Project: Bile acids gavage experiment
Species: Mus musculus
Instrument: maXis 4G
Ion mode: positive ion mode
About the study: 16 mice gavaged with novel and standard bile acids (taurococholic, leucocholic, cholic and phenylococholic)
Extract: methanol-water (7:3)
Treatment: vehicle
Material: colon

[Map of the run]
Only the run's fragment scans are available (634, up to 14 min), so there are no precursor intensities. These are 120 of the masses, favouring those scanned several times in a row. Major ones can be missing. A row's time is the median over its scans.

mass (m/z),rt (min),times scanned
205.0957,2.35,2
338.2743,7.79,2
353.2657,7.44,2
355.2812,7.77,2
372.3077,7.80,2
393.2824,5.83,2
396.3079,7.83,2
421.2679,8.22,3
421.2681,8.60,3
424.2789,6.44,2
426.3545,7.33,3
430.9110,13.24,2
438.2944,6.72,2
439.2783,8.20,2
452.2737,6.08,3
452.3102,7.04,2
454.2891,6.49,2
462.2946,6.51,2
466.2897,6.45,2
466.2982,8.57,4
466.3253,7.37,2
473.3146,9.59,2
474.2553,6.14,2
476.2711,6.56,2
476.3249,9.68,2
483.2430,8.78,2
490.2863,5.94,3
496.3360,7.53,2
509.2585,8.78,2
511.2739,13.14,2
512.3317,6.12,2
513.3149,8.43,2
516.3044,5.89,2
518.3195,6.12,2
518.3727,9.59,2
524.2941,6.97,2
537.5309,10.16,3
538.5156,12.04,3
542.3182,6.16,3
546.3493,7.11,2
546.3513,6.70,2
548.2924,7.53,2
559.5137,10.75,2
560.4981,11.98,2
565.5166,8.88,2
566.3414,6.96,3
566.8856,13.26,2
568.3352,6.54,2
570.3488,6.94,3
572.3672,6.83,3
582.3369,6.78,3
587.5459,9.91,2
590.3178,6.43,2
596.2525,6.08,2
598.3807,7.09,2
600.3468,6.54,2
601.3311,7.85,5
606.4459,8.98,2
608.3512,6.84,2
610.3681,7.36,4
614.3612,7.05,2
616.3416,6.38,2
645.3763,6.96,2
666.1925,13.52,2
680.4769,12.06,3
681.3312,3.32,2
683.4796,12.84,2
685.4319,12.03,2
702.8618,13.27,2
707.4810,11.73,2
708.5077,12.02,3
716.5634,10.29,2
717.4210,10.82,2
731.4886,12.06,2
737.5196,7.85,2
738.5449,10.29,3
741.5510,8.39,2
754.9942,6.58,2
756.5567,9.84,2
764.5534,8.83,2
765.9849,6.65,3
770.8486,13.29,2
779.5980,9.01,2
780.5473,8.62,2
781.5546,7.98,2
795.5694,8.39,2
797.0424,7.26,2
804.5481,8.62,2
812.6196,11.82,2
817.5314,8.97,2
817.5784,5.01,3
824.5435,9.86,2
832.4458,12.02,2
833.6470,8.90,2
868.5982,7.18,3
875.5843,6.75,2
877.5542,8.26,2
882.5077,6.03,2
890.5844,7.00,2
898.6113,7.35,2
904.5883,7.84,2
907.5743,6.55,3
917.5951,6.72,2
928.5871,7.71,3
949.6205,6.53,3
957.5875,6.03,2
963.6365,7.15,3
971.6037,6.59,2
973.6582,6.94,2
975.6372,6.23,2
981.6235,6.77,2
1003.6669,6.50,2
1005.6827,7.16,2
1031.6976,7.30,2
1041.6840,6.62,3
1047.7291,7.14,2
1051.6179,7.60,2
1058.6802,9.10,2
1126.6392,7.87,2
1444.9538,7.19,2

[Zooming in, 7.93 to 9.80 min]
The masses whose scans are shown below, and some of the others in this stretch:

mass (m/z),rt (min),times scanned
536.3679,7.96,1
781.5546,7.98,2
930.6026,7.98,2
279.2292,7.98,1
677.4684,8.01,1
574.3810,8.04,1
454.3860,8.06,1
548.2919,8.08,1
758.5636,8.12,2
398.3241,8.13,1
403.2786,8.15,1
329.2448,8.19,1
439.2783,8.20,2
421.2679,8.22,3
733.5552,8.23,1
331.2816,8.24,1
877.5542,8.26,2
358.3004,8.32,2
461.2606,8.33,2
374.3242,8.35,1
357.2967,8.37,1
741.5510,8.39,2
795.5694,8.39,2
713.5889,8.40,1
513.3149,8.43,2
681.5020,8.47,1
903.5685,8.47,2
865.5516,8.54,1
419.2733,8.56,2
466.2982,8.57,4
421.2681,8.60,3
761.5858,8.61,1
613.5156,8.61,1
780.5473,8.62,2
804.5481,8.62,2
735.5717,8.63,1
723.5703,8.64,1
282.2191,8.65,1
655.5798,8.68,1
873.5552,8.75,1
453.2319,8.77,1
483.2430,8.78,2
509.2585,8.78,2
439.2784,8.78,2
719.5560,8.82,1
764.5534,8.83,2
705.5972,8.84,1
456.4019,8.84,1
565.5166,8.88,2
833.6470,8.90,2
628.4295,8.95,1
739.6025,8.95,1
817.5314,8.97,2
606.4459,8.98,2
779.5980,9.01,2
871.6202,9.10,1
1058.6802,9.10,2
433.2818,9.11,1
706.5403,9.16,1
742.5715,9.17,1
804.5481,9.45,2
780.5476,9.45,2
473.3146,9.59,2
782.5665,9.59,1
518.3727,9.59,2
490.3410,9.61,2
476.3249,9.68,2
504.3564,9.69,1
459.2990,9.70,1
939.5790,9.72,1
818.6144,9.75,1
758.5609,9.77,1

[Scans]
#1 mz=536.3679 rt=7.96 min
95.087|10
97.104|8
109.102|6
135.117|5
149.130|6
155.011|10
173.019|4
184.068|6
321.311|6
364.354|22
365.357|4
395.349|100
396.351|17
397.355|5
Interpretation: Tentative composition C27H55NO7P+. This scan alone may not settle the call.

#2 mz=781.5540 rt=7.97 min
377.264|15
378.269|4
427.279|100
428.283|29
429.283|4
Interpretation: Tentative composition C44H79NO8P+. What was isolated is the M+1 isotope of that ion.

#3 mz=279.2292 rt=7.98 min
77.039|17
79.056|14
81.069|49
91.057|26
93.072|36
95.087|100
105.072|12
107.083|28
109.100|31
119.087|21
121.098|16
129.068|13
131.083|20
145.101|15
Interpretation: Composition C18H31O2+; not identified further. This scan alone may not settle the call.

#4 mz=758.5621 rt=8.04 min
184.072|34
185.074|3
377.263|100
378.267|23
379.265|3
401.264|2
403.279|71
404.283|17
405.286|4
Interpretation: Composition C42H81NO8P+; not identified further.

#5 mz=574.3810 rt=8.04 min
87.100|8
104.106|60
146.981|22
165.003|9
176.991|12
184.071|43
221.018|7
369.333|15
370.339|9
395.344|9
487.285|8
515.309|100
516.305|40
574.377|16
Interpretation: Tentative composition C28H58NNaO7P+. Estimated probability 0.70. Likely class: Glycerophospholipids.
Peak assignments:
- 574.377 = C28H58NNaO7P+ (precursor)
- 516.305 = C24H48NNaO7P+ (loss of C4H10)
- 515.309 = C25H49NaO7P+ (loss of C3H9N)
- 221.018 = C5H11NaO6P+
- 146.981 = C2H5NaO4P+
- 104.106 = C5H14NO+

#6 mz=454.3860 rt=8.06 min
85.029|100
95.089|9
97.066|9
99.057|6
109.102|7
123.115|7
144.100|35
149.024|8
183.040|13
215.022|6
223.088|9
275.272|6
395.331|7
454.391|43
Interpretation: Composition C27H52NO4+; not identified further.

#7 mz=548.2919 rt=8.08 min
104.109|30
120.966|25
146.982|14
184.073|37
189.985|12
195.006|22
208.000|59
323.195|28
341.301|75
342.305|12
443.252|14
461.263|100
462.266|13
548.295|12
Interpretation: Tentatively the lipid LPS 18:0 (C24H48NO9P, [M+Na]+).

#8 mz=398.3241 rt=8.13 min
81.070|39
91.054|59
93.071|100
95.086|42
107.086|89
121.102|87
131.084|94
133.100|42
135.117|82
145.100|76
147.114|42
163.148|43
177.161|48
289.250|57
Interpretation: Composition C23H44NO4+; not identified further.

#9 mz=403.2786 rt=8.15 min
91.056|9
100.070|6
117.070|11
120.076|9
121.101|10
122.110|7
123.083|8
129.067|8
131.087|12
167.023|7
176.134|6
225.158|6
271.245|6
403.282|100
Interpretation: Tentative composition C23H40NaO4+. Another ion of the same compound would help confirm this.

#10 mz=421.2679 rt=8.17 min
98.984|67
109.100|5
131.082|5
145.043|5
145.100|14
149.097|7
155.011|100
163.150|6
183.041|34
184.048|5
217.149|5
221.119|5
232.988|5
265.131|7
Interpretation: Tentative composition C21H42O6P+. Another ion of the same compound would help confirm this. Estimated probability 0.73.
Peak assignments:
- 183.041 = C5H12O5P+
- 155.011 = C3H8O5P+
- 145.100 = C11H13+
- 109.100 = C8H13+
- 98.984 = H4O4P+

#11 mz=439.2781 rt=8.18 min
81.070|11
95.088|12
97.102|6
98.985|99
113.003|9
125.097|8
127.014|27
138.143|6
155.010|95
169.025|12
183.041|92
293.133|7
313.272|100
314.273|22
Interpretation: Tentative composition C21H44O7P+. Another ion of the same compound would help confirm this.

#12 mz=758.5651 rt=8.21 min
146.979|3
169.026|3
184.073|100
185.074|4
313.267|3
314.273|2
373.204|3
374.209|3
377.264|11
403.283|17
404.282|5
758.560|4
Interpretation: Lipid PC 34:2 (C42H80NO8P, [M+H]+); chains and positions are not fixed. Estimated probability 0.93.
Peak assignments:
- 403.283 = C25H39O4+
- 184.073 = C5H15NO4P+

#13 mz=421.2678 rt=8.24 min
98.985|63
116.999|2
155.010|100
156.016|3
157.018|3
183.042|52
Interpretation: Composition C21H42O6P+; not identified further. Another ion of the same compound would help confirm this. Estimated probability 0.95.
Peak assignments:
- 183.042 = C5H12O5P+
- 155.010 = C3H8O5P+
- 98.985 = H4O4P+

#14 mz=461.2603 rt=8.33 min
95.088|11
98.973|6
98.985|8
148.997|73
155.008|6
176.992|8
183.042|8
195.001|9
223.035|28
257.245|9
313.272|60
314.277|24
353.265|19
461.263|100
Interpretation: Tentative composition C21H43NaO7P+. This spectrum alone may not be enough to confirm it. Estimated probability 0.54.
Peak assignments:
- 461.263 = C21H43NaO7P+ (precursor)
- 353.265 = C19H38NaO4+
- 313.272 = C19H37O3+
- 176.992 = C3H7NaO5P+
- 148.997 = C2H7NaO4P+
Ranked candidates for C21H43O7P [M+Na]+:
- CCCCCCCCCCCCCCCC(=O)OCC(O)COP(=O)(O)OCC 21%
- CCCCCCCCCCCCCCCC(=O)OCC(O)COP(=O)(OC)OC 10%
- something else 69%

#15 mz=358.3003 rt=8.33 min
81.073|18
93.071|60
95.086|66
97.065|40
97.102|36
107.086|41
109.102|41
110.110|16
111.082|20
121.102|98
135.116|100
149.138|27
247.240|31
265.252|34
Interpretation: Probably MG 18:1, C21H40O4, as [M+H]+. What was isolated is the M+1 isotope of that ion. Estimated probability 0.86.

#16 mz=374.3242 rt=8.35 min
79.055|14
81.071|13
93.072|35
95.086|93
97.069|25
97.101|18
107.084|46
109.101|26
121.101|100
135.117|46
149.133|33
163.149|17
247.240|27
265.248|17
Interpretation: Probably MG 18:1, C21H40O4, as [M+NH4]+. Estimated probability 0.81.
Peak assignments:
- 163.149 = C12H19+
- 149.133 = C11H17+
- 135.117 = C10H15+
- 121.101 = C9H13+
- 109.101 = C8H13+
- 97.101 = C7H13+
- 95.086 = C7H11+
- 79.055 = C6H7+

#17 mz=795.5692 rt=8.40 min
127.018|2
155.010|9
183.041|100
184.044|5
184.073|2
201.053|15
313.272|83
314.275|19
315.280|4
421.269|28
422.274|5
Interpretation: Tentative composition C45H81NO8P+. What was isolated is the M+1 isotope of that ion. Estimated probability 0.60.

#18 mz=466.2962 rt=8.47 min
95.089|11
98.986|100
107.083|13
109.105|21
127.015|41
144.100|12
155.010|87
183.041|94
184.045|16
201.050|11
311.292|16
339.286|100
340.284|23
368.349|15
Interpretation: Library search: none. No formula scored well.

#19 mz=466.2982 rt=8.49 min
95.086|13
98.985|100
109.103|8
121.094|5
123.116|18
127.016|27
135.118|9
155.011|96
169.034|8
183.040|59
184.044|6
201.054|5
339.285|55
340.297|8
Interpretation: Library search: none. No formula scored well. Fragments with one fitting formula: 123.116 C9H15+, 95.086 C7H11+.

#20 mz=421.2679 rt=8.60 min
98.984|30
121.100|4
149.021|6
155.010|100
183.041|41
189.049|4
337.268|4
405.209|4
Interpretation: Tentative composition C21H42O6P+. Estimated probability 0.58.
Peak assignments:
- 183.041 = C5H12O5P+
- 155.010 = C3H8O5P+
- 121.100 = C9H13+
- 98.984 = H4O4P+

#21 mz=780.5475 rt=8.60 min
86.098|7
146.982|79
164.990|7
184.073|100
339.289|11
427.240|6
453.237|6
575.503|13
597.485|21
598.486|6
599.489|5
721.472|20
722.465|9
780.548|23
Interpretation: Tentative composition C42H80NNaO8P+. Estimated probability 0.64. Likely class: Glycerophospholipids.
Peak assignments:
- 780.548 = C42H80NNaO8P+ (precursor)
- 575.503 = C37H67O4+
- 453.237 = C22H39NaO6P+
- 339.289 = C21H39O3+
- 146.982 = C2H5NaO4P+

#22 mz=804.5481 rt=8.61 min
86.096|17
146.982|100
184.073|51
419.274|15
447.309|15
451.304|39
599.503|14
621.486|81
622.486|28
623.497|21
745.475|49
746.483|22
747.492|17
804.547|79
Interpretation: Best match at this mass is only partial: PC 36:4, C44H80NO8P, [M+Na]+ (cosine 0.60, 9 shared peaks). No formula scored well. Fragments with one fitting formula: 86.096 C5H12N+.

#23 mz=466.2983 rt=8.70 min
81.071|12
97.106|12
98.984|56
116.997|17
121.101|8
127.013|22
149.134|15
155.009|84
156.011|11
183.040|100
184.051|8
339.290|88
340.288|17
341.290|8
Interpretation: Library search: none. No formula scored well. Fragments with one fitting formula: 121.101 C9H13+.

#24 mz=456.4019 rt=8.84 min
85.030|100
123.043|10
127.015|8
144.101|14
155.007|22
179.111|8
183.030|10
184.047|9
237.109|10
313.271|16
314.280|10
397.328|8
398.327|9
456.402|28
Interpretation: Composition C27H54NO4+; not identified further. Some main peaks are unassigned, so the spectrum may be mixed.

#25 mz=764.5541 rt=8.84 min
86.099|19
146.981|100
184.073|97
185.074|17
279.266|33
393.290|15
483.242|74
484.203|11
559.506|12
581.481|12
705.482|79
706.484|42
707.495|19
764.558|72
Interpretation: Tentative composition C44H79NO7P+.

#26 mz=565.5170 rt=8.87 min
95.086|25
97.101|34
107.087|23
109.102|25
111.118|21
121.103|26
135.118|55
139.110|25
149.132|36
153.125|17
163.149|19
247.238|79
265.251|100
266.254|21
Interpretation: Tentative composition C36H69O4+. This scan alone may not settle the call.

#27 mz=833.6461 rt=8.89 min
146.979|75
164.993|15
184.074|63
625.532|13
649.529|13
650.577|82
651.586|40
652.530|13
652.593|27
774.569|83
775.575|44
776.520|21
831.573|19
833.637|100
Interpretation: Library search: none. No formula scored well.

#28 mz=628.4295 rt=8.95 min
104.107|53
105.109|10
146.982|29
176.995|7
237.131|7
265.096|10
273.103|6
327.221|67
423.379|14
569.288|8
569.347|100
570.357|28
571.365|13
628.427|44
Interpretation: Composition C32H64NNaO7P+; not identified further.

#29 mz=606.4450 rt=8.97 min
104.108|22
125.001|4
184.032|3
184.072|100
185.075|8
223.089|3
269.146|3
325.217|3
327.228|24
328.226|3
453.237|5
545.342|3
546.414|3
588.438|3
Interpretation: Fragments are those of a lysophosphatidylcholine. Mass fits LPC 24:1, C32H64NO7P, as [M+H]+.
Peak assignments:
- 327.228 = C15H36O5P+
- 104.108 = C5H14NO+

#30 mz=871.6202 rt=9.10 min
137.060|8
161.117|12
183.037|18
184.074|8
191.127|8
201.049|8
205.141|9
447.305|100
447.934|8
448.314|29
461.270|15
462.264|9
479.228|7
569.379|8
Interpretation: Tentative composition C50H88NaO10+.
Peak assignments:
- 569.379 = C33H54NaO6+
- 479.228 = C25H35O9+
- 448.314 = C34H40+•
- 447.305 = C34H39+
- 191.127 = C9H19O4+
- 161.117 = C8H17O3+
- 137.060 = C8H9O2+

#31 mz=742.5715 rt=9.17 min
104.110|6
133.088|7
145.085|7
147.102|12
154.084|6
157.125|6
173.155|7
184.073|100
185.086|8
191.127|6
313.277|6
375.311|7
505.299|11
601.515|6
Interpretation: Tentatively the lipid PC O-34:3 (C42H80NO7P, [M+H]+). This scan alone may not settle the call. Estimated probability 0.63.
Peak assignments:
- 191.127 = C9H19O4+
- 184.073 = C5H15NO4P+
- 147.102 = C7H15O3+

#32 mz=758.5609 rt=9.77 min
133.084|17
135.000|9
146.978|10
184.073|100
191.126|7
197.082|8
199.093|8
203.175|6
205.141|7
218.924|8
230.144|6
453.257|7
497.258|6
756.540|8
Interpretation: Probably PC 34:2, C42H80NO8P, as [M+H]+. This scan alone may not settle the call. Estimated probability 0.88.
Peak assignments:
- 184.073 = C5H15NO4P+

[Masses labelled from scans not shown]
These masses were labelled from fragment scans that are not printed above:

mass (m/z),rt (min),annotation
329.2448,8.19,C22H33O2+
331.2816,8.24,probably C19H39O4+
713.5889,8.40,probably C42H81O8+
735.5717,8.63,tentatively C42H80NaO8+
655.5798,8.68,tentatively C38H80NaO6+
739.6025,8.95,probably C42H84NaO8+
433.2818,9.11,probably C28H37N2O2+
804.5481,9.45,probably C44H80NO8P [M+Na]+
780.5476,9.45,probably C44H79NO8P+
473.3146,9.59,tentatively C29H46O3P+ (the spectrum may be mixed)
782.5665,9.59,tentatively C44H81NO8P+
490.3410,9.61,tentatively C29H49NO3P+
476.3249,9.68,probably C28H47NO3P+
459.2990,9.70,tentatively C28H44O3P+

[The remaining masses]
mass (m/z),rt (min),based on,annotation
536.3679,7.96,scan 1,tentatively C27H55NO7P+
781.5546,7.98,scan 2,perhaps an isotope peak of C44H79NO8P+
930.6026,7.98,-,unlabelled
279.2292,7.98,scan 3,probably C18H31O2+
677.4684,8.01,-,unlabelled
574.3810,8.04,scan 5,tentatively C28H58NNaO7P+
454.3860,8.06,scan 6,probably C27H52NO4+
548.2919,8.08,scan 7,"tentatively LPS 18:0, C24H48NO9P [M+Na]+"
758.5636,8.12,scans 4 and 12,"PC 34:2, C42H80NO8P [M+H]+"
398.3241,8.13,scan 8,probably C23H44NO4+
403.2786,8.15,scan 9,tentatively C23H40NaO4+
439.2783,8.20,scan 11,tentatively C21H44O7P+
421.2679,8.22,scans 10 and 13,tentatively C21H42O6P+
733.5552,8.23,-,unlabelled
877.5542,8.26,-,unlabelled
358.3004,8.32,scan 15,perhaps an isotope peak of C21H41O4+
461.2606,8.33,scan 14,tentatively C21H43NaO7P+
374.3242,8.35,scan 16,"likely MG 18:1, C21H40O4 [M+NH4]+"
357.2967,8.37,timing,probably [M+H]+ of the molecule that gives 374.3242 (likely MG 18:1)
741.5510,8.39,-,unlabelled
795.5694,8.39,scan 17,perhaps an isotope peak of C45H81NO8P+
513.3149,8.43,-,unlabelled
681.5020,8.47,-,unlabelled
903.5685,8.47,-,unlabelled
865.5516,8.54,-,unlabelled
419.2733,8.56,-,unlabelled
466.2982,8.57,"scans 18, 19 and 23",unlabelled
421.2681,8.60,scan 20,tentatively C21H42O6P+
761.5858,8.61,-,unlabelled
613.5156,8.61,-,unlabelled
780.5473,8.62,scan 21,tentatively C42H80NNaO8P+
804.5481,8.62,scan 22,unlabelled
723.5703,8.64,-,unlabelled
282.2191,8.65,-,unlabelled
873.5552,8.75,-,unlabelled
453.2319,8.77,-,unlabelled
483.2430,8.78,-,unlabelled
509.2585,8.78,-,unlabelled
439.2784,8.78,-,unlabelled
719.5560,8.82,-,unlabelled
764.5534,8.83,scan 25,tentatively C44H79NO7P+
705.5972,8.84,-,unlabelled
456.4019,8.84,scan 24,probably C27H54NO4+ (the spectrum may be mixed)
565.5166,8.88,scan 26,tentatively C36H69O4+
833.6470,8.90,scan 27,unlabelled
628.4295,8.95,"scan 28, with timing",probably [M+Na]+ of the molecule that gives 606.4459 (LPC 24:1)
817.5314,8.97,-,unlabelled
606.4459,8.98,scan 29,"LPC 24:1, C32H64NO7P [M+H]+"
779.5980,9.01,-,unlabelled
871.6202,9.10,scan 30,tentatively C50H88NaO10+
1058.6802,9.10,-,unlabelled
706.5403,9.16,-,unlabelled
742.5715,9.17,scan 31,"tentatively PC O-34:3, C42H80NO7P [M+H]+"
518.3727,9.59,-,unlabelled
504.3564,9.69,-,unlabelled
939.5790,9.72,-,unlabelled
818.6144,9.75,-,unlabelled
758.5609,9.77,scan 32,"likely PC 34:2, C42H80NO8P [M+H]+"

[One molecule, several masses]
- At 8.35 min, 2 masses probably come from one molecule, likely MG 18:1 (C21H40O4): 374.3242 [M+NH4]+ and 357.2967 [M+H]+.
- At 8.98 min, 2 masses probably come from one molecule, LPC 24:1 (C32H64NO7P): 606.4459 [M+H]+ and 628.4295 [M+Na]+.